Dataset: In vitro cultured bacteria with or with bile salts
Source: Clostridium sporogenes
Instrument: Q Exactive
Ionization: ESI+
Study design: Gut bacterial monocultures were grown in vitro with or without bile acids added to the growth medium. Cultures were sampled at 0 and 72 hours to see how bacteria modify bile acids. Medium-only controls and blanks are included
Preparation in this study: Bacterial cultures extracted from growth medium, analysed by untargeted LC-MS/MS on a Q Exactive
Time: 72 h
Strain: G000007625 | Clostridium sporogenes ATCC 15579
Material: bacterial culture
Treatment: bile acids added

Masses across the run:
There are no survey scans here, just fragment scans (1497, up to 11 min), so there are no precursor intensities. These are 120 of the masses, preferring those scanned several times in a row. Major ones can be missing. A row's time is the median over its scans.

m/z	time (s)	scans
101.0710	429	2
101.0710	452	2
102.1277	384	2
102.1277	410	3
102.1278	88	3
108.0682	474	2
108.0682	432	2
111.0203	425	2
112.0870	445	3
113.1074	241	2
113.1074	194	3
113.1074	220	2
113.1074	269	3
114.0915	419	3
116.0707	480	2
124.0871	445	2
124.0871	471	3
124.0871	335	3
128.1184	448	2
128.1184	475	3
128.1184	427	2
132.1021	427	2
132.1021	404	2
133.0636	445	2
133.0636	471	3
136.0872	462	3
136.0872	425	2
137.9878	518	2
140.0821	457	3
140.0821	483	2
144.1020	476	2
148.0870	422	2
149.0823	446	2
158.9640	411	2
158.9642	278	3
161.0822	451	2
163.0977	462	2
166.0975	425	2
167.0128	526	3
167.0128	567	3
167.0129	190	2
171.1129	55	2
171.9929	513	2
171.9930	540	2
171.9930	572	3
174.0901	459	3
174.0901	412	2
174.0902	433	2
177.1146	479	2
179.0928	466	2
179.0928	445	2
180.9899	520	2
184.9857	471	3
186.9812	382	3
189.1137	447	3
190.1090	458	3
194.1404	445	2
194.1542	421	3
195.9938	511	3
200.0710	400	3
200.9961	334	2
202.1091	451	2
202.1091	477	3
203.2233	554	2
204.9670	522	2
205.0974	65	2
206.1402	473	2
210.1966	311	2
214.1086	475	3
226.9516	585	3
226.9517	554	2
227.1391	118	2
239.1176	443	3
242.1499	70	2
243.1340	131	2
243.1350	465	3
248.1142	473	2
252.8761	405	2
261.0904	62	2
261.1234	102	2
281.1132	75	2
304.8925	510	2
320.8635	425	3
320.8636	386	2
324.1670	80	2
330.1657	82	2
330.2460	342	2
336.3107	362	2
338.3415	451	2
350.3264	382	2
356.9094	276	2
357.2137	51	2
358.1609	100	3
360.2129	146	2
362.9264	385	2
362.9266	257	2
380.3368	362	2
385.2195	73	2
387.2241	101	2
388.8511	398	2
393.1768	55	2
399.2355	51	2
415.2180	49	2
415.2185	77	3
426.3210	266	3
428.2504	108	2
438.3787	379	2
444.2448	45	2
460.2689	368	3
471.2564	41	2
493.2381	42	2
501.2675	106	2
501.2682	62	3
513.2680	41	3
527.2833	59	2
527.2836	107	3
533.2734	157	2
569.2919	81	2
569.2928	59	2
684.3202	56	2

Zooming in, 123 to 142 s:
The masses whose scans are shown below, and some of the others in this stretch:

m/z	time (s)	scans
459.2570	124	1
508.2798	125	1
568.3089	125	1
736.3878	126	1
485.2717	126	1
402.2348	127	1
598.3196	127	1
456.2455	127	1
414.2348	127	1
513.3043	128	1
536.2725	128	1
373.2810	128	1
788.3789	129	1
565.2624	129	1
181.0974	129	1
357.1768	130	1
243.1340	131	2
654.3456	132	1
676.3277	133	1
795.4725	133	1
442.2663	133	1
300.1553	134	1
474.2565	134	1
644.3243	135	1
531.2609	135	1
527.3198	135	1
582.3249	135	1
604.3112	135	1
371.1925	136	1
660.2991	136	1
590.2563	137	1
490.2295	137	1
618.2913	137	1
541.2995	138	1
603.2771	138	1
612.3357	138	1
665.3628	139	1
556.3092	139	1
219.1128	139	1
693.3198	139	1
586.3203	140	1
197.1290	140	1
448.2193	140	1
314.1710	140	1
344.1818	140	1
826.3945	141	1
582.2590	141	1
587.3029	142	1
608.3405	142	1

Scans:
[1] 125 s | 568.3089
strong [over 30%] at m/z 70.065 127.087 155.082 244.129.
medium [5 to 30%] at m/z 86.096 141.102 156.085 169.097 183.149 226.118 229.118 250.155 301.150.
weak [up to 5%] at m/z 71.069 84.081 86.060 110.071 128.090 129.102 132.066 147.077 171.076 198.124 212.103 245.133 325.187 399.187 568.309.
C25H42N7O8+; most likely C25H41N7O8 as [M+H]+. No structure assigned. Likely class: Polypeptides.
Peaks: 70.065 C4H8N+; 86.060 C4H8NO+; 86.096 C5H12N+; 127.087 C6H11N2O+; 141.102 C7H13N2O+; 155.082 C7H11N2O2+; 169.097 C8H13N2O2+; 171.076 C7H11N2O3+; 183.149 C10H19N2O+; 212.103 C9H14N3O3+; 226.118 C10H16N3O3+; 229.118 C10H17N2O4+; 244.129 C10H18N3O4+; 250.155 C13H20N3O2+; 301.150 C12H21N4O5+; 399.187 C17H27N4O7+; 568.309 C25H42N7O8+ (precursor)

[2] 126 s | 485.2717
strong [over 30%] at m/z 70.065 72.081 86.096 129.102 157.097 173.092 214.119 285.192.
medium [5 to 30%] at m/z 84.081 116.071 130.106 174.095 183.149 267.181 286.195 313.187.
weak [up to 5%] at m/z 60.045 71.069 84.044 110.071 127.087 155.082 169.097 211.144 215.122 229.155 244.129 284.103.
C21H37N6O7+; most likely C21H36N6O7 as [M+H]+. No structure assigned. Likely class: Polypeptides.
Peaks: 70.065 C4H8N+; 72.081 C4H10N+; 84.044 C4H6NO+; 84.081 C5H10N+; 86.096 C5H12N+; 110.071 C5H8N3+; 116.071 C5H10NO2+; 127.087 C6H11N2O+; 129.102 C6H13N2O+; 155.082 C7H11N2O2+; 157.097 C7H13N2O2+; 169.097 C8H13N2O2+; 173.092 C7H13N2O3+; 183.149 C10H19N2O+; 214.119 C9H16N3O3+; 285.192 C13H25N4O3+; 313.187 C14H25N4O4+
Possible structures for C21H36N6O7 [M+H]+ (probability): CC(C)C(NC(=O)CN)C(=O)NCC(=O)NC(C(=O)N1CCCC1C(=O)NCC(=O)O)C(C)C (in silico): 19%; something else: 81%

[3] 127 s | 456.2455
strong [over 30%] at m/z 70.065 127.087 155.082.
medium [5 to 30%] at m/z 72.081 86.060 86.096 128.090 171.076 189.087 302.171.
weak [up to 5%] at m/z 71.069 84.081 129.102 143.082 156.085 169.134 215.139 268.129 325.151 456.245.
C20H34N5O7+; most likely C20H33N5O7 as [M+H]+. No structure assigned. Likely class: Polypeptides.
Peaks: 70.065 C4H8N+; 72.081 C4H10N+; 86.060 C4H8NO+; 86.096 C5H12N+; 127.087 C6H11N2O+; 129.102 C6H13N2O+; 155.082 C7H11N2O2+; 171.076 C7H11N2O3+; 189.087 C7H13N2O4+; 302.171 C13H24N3O5+; 456.245 C20H34N5O7+ (precursor)
Possible structures for C20H33N5O7 [M+H]+ (probability): CC(C)CC(NC(=O)CNC(=O)C1CC(O)CN1C(=O)C1CCCN1C(=O)CN)C(=O)O (in silico): 9%; CCC(C)C(NC(=O)CNC(=O)C1CC(O)CN1C(=O)C1CCCN1C(=O)CN)C(=O)O (in silico): 4%; something else: 87%

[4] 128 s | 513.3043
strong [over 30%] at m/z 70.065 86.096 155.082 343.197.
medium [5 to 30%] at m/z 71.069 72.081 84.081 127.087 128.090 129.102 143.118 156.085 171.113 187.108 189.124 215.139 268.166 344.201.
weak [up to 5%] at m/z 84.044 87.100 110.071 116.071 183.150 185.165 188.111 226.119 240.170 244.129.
C23H41N6O7+; most likely C23H40N6O7 as [M+H]+. No structure assigned. Likely class: Polypeptides.
Peaks: 70.065 C4H8N+; 72.081 C4H10N+; 84.044 C4H6NO+; 84.081 C5H10N+; 86.096 C5H12N+; 110.071 C5H8N3+; 116.071 C5H10NO2+; 127.087 C6H11N2O+; 129.102 C6H13N2O+; 143.118 C7H15N2O+; 155.082 C7H11N2O2+; 171.113 C8H15N2O2+; 187.108 C8H15N2O3+; 189.124 C8H17N2O3+; 215.139 C10H19N2O3+; 226.119 C10H16N3O3+; 240.170 C12H22N3O2+; 244.129 C10H18N3O4+; 268.166 C13H22N3O3+; 343.197 C15H27N4O5+

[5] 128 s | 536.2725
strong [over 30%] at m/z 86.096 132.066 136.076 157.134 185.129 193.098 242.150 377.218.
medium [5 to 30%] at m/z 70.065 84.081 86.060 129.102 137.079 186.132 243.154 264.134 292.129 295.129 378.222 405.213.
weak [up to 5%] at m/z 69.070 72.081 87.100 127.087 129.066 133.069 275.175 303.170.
Ion formula probably C25H38N5O8+.
Peaks: 70.065 C4H8N+; 72.081 C4H10N+; 84.081 C5H10N+; 86.060 C4H8NO+; 86.096 C5H12N+; 129.066 C5H9N2O2+; 129.102 C6H13N2O+; 132.066 C5H10NO3+; 136.076 C8H10NO+; 157.134 C8H17N2O+; 185.129 C9H17N2O2+; 193.098 C10H13N2O2+; 242.150 C11H20N3O3+; 264.134 C13H18N3O3+; 275.175 C16H23N2O2+; 292.129 C14H18N3O4+; 295.129 C14H19N2O5+; 303.170 C17H23N2O3+; 405.213 C20H29N4O5+

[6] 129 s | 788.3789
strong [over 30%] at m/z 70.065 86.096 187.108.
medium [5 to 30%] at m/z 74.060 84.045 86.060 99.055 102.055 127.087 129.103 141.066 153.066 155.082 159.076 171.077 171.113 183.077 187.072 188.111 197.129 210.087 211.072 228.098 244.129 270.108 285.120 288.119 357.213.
Fragments with one fitting formula: 171.113 C8H15N2O2+, 171.077 C7H11N2O3+, 159.076 C6H11N2O3+, 155.082 C7H11N2O2+, 153.066 C7H9N2O2+, 141.066 C6H9N2O2+, 129.103 C6H13N2O+, 127.087 C6H11N2O+, 102.055 C4H8NO2+, 99.055 C4H7N2O+, 86.096 C5H12N+, 86.060 C4H8NO+, 84.045 C4H6NO+, 74.060 C3H8NO+, 70.065 C4H8N+. Commonly read as 86.096 (leucine or isoleucine immonium), 70.065 (proline immonium), though other structures fit.

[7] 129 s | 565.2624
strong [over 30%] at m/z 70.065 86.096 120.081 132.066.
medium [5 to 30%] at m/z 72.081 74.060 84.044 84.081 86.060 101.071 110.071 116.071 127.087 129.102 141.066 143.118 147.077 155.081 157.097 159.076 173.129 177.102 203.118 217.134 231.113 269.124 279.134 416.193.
Fragments with one fitting formula: 173.129 C8H17N2O2+, 159.076 C6H11N2O3+, 147.077 C5H11N2O3+, 143.118 C7H15N2O+, 141.066 C6H9N2O2+, 132.066 C5H10NO3+, 129.102 C6H13N2O+, 127.087 C6H11N2O+, 120.081 C8H10N+, 116.071 C5H10NO2+, 110.071 C5H8N3+, 101.071 C4H9N2O+, 86.096 C5H12N+, 86.060 C4H8NO+, 84.081 C5H10N+, 84.044 C4H6NO+, 74.060 C3H8NO+, 72.081 C4H10N+, 70.065 C4H8N+. Commonly read as 120.081 (phenylalanine immonium), 86.096 (leucine or isoleucine immonium), 84.081 (lysine or pipecolate immonium), though other structures fit. Ranked ion formulas (unconfirmed): C24H41N2O13+, score 0.09.

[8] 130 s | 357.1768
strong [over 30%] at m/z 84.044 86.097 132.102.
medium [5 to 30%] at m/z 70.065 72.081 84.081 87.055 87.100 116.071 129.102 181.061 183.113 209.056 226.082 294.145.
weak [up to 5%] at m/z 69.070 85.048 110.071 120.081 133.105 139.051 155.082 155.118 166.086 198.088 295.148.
C15H25N4O6+; most likely C15H24N4O6 as [M+H]+. No structure assigned.
Peaks: 70.065 C4H8N+; 72.081 C4H10N+; 84.044 C4H6NO+; 84.081 C5H10N+; 86.097 C5H12N+; 87.055 C3H7N2O+; 116.071 C5H10NO2+; 129.102 C6H13N2O+; 132.102 C6H14NO2+; 181.061 C8H9N2O3+; 183.113 C9H15N2O2+; 209.056 C9H9N2O4+; 226.082 C9H12N3O4+; 294.145 C14H20N3O4+ loss of CH5NO2

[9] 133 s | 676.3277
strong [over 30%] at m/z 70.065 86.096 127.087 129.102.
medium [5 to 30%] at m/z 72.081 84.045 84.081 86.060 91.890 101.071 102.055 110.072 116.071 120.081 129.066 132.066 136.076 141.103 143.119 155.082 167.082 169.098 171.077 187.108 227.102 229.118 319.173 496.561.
Fragments with one fitting formula: 171.077 C7H11N2O3+, 167.082 C8H11N2O2+, 155.082 C7H11N2O2+, 143.119 C7H15N2O+, 141.103 C7H13N2O+, 136.076 C8H10NO+, 132.066 C5H10NO3+, 129.102 C6H13N2O+, 129.066 C5H9N2O2+, 127.087 C6H11N2O+, 120.081 C8H10N+, 116.071 C5H10NO2+, 102.055 C4H8NO2+, 101.071 C4H9N2O+, 86.096 C5H12N+, 86.060 C4H8NO+, 84.081 C5H10N+, 84.045 C4H6NO+, 72.081 C4H10N+, 70.065 C4H8N+. Commonly read as 86.096 (leucine or isoleucine immonium), 84.081 (lysine or pipecolate immonium), 84.045 (glutamate or glutamine fragment), though other structures fit.

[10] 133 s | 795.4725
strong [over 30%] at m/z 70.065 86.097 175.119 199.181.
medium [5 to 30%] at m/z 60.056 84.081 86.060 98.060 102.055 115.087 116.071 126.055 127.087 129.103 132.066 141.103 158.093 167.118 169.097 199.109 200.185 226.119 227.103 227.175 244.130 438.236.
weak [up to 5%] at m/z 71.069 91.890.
Fragments with one fitting formula: 169.097 C8H13N2O2+, 167.118 C9H15N2O+, 141.103 C7H13N2O+, 132.066 C5H10NO3+, 129.103 C6H13N2O+, 127.087 C6H11N2O+, 126.055 C6H8NO2+, 116.071 C5H10NO2+, 115.087 C5H11N2O+, 102.055 C4H8NO2+, 98.060 C5H8NO+, 86.097 C5H12N+, 86.060 C4H8NO+, 84.081 C5H10N+, 70.065 C4H8N+. Commonly read as 86.097 (leucine or isoleucine immonium), 70.065 (proline immonium), though other structures fit. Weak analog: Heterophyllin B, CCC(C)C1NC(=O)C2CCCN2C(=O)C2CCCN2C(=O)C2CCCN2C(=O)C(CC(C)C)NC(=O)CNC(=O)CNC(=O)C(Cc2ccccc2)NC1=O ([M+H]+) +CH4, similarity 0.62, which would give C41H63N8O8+.

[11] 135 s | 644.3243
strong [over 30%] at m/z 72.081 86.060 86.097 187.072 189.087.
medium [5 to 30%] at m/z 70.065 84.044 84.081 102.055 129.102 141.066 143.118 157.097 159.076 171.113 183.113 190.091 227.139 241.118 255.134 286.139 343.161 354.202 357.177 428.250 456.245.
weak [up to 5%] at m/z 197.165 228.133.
C27H46N7O11+; most likely C27H45N7O11 as [M+H]+. No structure assigned.
Peaks: 70.065 C4H8N+; 72.081 C4H10N+; 84.044 C4H6NO+; 84.081 C5H10N+; 86.060 C4H8NO+; 86.097 C5H12N+; 102.055 C4H8NO2+; 129.102 C6H13N2O+; 141.066 C6H9N2O2+; 143.118 C7H15N2O+; 157.097 C7H13N2O2+; 159.076 C6H11N2O3+; 171.113 C8H15N2O2+; 183.113 C9H15N2O2+; 187.072 C7H11N2O4+; 189.087 C7H13N2O4+; 197.165 C11H21N2O+; 227.139 C11H19N2O3+; 241.118 C11H17N2O4+; 255.134 C12H19N2O4+; 286.139 C12H20N3O5+; 354.202 C17H28N3O5+

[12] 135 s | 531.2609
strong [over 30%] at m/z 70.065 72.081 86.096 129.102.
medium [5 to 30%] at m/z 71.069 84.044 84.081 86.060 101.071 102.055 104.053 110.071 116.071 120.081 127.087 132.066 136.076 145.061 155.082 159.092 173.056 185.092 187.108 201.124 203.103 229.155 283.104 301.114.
Fragments with one fitting formula: 173.056 C6H9N2O4+, 159.092 C10H11N2+, 155.082 C7H11N2O2+, 145.061 C5H9N2O3+, 136.076 C8H10NO+, 132.066 C5H10NO3+, 129.102 C6H13N2O+, 127.087 C6H11N2O+, 120.081 C8H10N+, 116.071 C5H10NO2+, 110.071 C5H8N3+, 102.055 C4H8NO2+, 101.071 C4H9N2O+, 86.096 C5H12N+, 86.060 C4H8NO+, 84.081 C5H10N+, 84.044 C4H6NO+, 72.081 C4H10N+, 70.065 C4H8N+. Commonly read as 86.096 (leucine or isoleucine immonium), 84.081 (lysine or pipecolate immonium), 84.044 (glutamate or glutamine fragment), though other structures fit.

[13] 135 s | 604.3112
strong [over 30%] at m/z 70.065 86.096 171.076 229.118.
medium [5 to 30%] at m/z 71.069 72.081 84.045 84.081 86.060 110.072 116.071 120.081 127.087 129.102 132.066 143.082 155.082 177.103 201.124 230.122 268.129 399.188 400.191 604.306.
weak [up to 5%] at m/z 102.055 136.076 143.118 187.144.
Fragments with one fitting formula: 171.076 C7H11N2O3+, 155.082 C7H11N2O2+, 143.082 C6H11N2O2+, 132.066 C5H10NO3+, 129.102 C6H13N2O+, 127.087 C6H11N2O+, 120.081 C8H10N+, 116.071 C5H10NO2+, 110.072 C5H8N3+, 86.096 C5H12N+, 86.060 C4H8NO+, 84.081 C5H10N+, 84.045 C4H6NO+, 72.081 C4H10N+, 70.065 C4H8N+. Commonly read as 86.096 (leucine or isoleucine immonium), 70.065 (proline immonium), though other structures fit.

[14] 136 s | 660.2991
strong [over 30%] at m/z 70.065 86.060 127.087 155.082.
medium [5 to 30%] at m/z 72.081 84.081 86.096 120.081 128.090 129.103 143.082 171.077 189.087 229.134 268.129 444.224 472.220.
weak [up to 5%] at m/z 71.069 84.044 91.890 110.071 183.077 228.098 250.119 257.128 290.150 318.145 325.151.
Ion formula probably C30H42N7O10+.
Peaks: 70.065 C4H8N+; 72.081 C4H10N+; 84.044 C4H6NO+; 84.081 C5H10N+; 86.060 C4H8NO+; 86.096 C5H12N+; 120.081 C8H10N+; 127.087 C6H11N2O+; 129.103 C6H13N2O+; 143.082 C6H11N2O2+; 155.082 C7H11N2O2+; 171.077 C7H11N2O3+; 189.087 C7H13N2O4+; 229.134 C14H17N2O+; 268.129 C12H18N3O4+; 290.150 C15H20N3O3+

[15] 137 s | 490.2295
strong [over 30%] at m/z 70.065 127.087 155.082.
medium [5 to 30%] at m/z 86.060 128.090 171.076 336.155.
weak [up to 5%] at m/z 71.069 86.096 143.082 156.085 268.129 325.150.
C23H32N5O7+; most likely C23H31N5O7 as [M+H]+. No structure assigned.
Peaks: 70.065 C4H8N+; 86.060 C4H8NO+; 127.087 C6H11N2O+; 143.082 C6H11N2O2+; 155.082 C7H11N2O2+; 171.076 C7H11N2O3+; 336.155 C16H22N3O5+
Possible structures for C23H31N5O7 [M+H]+ (probability): NCC(=O)N1CCCC1C(=O)N1CC(O)CC1C(=O)NCC(=O)NC(Cc1ccccc1)C(=O)O (in silico): 21%; something else: 79%

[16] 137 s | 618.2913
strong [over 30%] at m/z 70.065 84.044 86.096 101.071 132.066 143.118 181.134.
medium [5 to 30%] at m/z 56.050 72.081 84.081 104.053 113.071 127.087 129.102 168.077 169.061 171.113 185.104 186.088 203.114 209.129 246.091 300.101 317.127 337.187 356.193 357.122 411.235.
Fragments with one fitting formula: 169.061 C7H9N2O3+, 168.077 C7H10N3O2+, 143.118 C7H15N2O+, 132.066 C5H10NO3+, 129.102 C6H13N2O+, 127.087 C6H11N2O+, 113.071 C5H9N2O+, 101.071 C4H9N2O+, 86.096 C5H12N+, 84.081 C5H10N+, 84.044 C4H6NO+, 72.081 C4H10N+, 70.065 C4H8N+, 56.050 C3H6N+. Commonly read as 86.096 (leucine or isoleucine immonium), 84.044 (glutamate or glutamine fragment), 70.065 (proline immonium), though other structures fit.

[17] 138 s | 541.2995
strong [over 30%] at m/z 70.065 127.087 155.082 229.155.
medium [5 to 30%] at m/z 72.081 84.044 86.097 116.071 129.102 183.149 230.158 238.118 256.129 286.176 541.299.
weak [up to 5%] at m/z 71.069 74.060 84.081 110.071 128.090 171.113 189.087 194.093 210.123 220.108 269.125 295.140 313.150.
C24H41N6O8+; most likely C24H40N6O8 as [M+H]+. No structure assigned. Likely class: Polypeptides.
Peaks: 70.065 C4H8N+; 72.081 C4H10N+; 84.044 C4H6NO+; 84.081 C5H10N+; 86.097 C5H12N+; 116.071 C5H10NO2+; 127.087 C6H11N2O+; 129.102 C6H13N2O+; 155.082 C7H11N2O2+; 183.149 C10H19N2O+; 189.087 C7H13N2O4+; 194.093 C9H12N3O2+; 220.108 C11H14N3O2+; 229.155 C11H21N2O3+; 238.118 C11H16N3O3+; 256.129 C11H18N3O4+; 286.176 C13H24N3O4+; 541.299 C24H41N6O8+ (precursor)

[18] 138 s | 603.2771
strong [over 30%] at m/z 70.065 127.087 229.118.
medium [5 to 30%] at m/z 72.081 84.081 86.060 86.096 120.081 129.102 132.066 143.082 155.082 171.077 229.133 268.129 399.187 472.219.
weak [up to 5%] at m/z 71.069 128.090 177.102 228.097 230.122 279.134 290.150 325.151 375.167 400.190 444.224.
C28H39N6O9+; most likely C28H38N6O9 as [M+H]+. No structure assigned. Likely class: Polypeptides.
Peaks: 70.065 C4H8N+; 72.081 C4H10N+; 84.081 C5H10N+; 86.060 C4H8NO+; 86.096 C5H12N+; 120.081 C8H10N+; 127.087 C6H11N2O+; 129.102 C6H13N2O+; 132.066 C5H10NO3+; 143.082 C6H11N2O2+; 155.082 C7H11N2O2+; 171.077 C7H11N2O3+; 177.102 C10H13N2O+; 229.118 C10H17N2O4+; 229.133 C14H17N2O+; 268.129 C12H18N3O4+; 399.187 C17H27N4O7+; 472.219 C23H30N5O6+

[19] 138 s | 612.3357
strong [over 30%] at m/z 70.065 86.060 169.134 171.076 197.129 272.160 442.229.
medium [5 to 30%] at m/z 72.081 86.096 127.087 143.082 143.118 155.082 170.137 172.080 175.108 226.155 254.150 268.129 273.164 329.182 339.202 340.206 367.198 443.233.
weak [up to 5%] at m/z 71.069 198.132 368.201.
C27H46N7O9+; most likely C27H45N7O9 as [M+H]+. No structure assigned.
Peaks: 70.065 C4H8N+; 72.081 C4H10N+; 86.060 C4H8NO+; 86.096 C5H12N+; 127.087 C6H11N2O+; 143.082 C6H11N2O2+; 143.118 C7H15N2O+; 155.082 C7H11N2O2+; 169.134 C9H17N2O+; 171.076 C7H11N2O3+; 175.108 C7H15N2O3+; 197.129 C10H17N2O2+; 226.155 C11H20N3O2+; 254.150 C12H20N3O3+; 268.129 C12H18N3O4+; 272.160 C12H22N3O4+; 442.229 C19H32N5O7+

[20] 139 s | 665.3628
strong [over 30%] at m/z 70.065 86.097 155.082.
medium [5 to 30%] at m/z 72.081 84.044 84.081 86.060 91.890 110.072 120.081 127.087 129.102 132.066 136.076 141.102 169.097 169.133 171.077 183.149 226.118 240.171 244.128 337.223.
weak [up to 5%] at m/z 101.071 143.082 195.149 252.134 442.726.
Fragments with one fitting formula: 171.077 C7H11N2O3+, 141.102 C7H13N2O+, 136.076 C8H10NO+, 132.066 C5H10NO3+, 129.102 C6H13N2O+, 127.087 C6H11N2O+, 120.081 C8H10N+, 86.097 C5H12N+, 86.060 C4H8NO+, 84.081 C5H10N+, 84.044 C4H6NO+, 72.081 C4H10N+, 70.065 C4H8N+. Commonly read as 86.097 (leucine or isoleucine immonium), 84.081 (lysine or pipecolate immonium), 70.065 (proline immonium), though other structures fit.

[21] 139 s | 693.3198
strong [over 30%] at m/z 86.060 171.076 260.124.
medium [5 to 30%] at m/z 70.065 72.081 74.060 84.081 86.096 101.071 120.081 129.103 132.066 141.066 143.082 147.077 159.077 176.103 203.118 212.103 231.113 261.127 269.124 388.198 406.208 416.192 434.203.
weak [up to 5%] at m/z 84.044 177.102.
Ion formula probably C30H45N8O11+.
Peaks: 70.065 C4H8N+; 72.081 C4H10N+; 74.060 C3H8NO+; 84.044 C4H6NO+; 84.081 C5H10N+; 86.060 C4H8NO+; 86.096 C5H12N+; 101.071 C4H9N2O+; 120.081 C8H10N+; 129.103 C6H13N2O+; 132.066 C5H10NO3+; 141.066 C6H9N2O2+; 143.082 C6H11N2O2+; 147.077 C5H11N2O3+; 159.077 C6H11N2O3+; 171.076 C7H11N2O3+; 176.103 C6H14N3O3+; 177.102 C10H13N2O+; 203.118 C12H15N2O+; 212.103 C9H14N3O3+; 231.113 C13H15N2O2+; 260.124 C10H18N3O5+

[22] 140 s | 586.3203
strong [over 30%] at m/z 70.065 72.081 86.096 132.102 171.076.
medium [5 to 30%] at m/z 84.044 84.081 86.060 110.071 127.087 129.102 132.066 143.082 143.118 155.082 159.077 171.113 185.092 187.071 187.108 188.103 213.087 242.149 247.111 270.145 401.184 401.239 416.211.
Fragments with one fitting formula: 171.113 C8H15N2O2+, 171.076 C7H11N2O3+, 159.077 C6H11N2O3+, 155.082 C7H11N2O2+, 143.118 C7H15N2O+, 143.082 C6H11N2O2+, 132.102 C6H14NO2+, 132.066 C5H10NO3+, 129.102 C6H13N2O+, 127.087 C6H11N2O+, 110.071 C5H8N3+, 86.096 C5H12N+, 86.060 C4H8NO+, 84.081 C5H10N+, 84.044 C4H6NO+, 72.081 C4H10N+, 70.065 C4H8N+. Commonly read as 86.096 (leucine or isoleucine immonium), 84.081 (lysine or pipecolate immonium), 70.065 (proline immonium), though other structures fit.

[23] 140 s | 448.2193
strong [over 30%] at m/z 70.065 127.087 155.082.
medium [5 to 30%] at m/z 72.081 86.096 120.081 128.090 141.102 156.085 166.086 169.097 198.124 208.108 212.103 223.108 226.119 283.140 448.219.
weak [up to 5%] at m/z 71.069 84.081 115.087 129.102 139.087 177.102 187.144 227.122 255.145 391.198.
C21H30N5O6+; most likely C21H29N5O6 as [M+H]+. No structure assigned. Likely class: Polypeptides.
Peaks: 70.065 C4H8N+; 72.081 C4H10N+; 86.096 C5H12N+; 120.081 C8H10N+; 127.087 C6H11N2O+; 129.102 C6H13N2O+; 141.102 C7H13N2O+; 155.082 C7H11N2O2+; 166.086 C9H12NO2+; 169.097 C8H13N2O2+; 198.124 C9H16N3O2+; 208.108 C10H14N3O2+; 212.103 C9H14N3O3+; 223.108 C11H15N2O3+; 226.119 C10H16N3O3+; 255.145 C11H19N4O3+; 283.140 C12H19N4O4+; 448.219 C21H30N5O6+ (precursor)
Possible structures for C21H29N5O6 [M+H]+ (probability): CC(NC(=O)C1CCCN1C(=O)CN)C(=O)NCC(=O)NC(Cc1ccccc1)C(=O)O (in silico): 22%; something else: 78%

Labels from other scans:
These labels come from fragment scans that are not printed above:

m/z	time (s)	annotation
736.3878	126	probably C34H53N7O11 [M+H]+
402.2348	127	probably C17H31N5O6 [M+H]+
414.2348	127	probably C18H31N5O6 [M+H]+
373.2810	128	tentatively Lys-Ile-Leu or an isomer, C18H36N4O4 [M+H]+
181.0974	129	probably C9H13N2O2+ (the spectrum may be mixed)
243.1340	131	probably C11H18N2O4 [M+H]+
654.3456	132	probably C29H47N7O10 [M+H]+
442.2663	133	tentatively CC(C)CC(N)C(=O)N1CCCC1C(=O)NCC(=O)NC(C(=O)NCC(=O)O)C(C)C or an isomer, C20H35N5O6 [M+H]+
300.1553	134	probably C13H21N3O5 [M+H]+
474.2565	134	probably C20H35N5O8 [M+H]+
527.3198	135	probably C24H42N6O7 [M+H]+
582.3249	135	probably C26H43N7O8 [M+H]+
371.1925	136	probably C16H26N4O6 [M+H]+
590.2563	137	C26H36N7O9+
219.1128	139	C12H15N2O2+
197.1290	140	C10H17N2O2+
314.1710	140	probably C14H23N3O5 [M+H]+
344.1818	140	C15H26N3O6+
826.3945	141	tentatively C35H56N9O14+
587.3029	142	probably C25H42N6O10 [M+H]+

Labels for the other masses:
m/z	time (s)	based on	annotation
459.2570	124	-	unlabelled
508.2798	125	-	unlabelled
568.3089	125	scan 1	probably C25H41N7O8 [M+H]+
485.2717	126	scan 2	probably C21H36N6O7 [M+H]+
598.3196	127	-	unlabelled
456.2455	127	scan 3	probably C20H33N5O7 [M+H]+
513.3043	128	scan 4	probably C23H40N6O7 [M+H]+
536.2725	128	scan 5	tentatively C25H38N5O8+
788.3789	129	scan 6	unlabelled
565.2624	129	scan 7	unlabelled
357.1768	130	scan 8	probably C15H24N4O6 [M+H]+
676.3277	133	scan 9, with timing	probably [M+Na]+ of the molecule that gives 654.3456 (C29H47N7O10)
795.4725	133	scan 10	unlabelled
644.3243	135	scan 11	probably C27H45N7O11 [M+H]+
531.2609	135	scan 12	unlabelled
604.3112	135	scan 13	unlabelled
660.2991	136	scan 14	tentatively C30H42N7O10+
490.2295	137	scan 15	probably C23H31N5O7 [M+H]+
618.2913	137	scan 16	unlabelled
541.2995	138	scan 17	probably C24H40N6O8 [M+H]+
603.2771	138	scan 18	probably C28H38N6O9 [M+H]+
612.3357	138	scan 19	probably C27H45N7O9 [M+H]+
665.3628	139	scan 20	unlabelled
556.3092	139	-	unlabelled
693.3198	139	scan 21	tentatively C30H45N8O11+
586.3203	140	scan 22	unlabelled
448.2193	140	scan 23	probably C21H29N5O6 [M+H]+
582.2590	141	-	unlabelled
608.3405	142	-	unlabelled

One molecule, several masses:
- At 132 s, 2 masses probably come from one molecule, C29H47N7O10: 654.3456 [M+H]+ and 676.3277 [M+Na]+.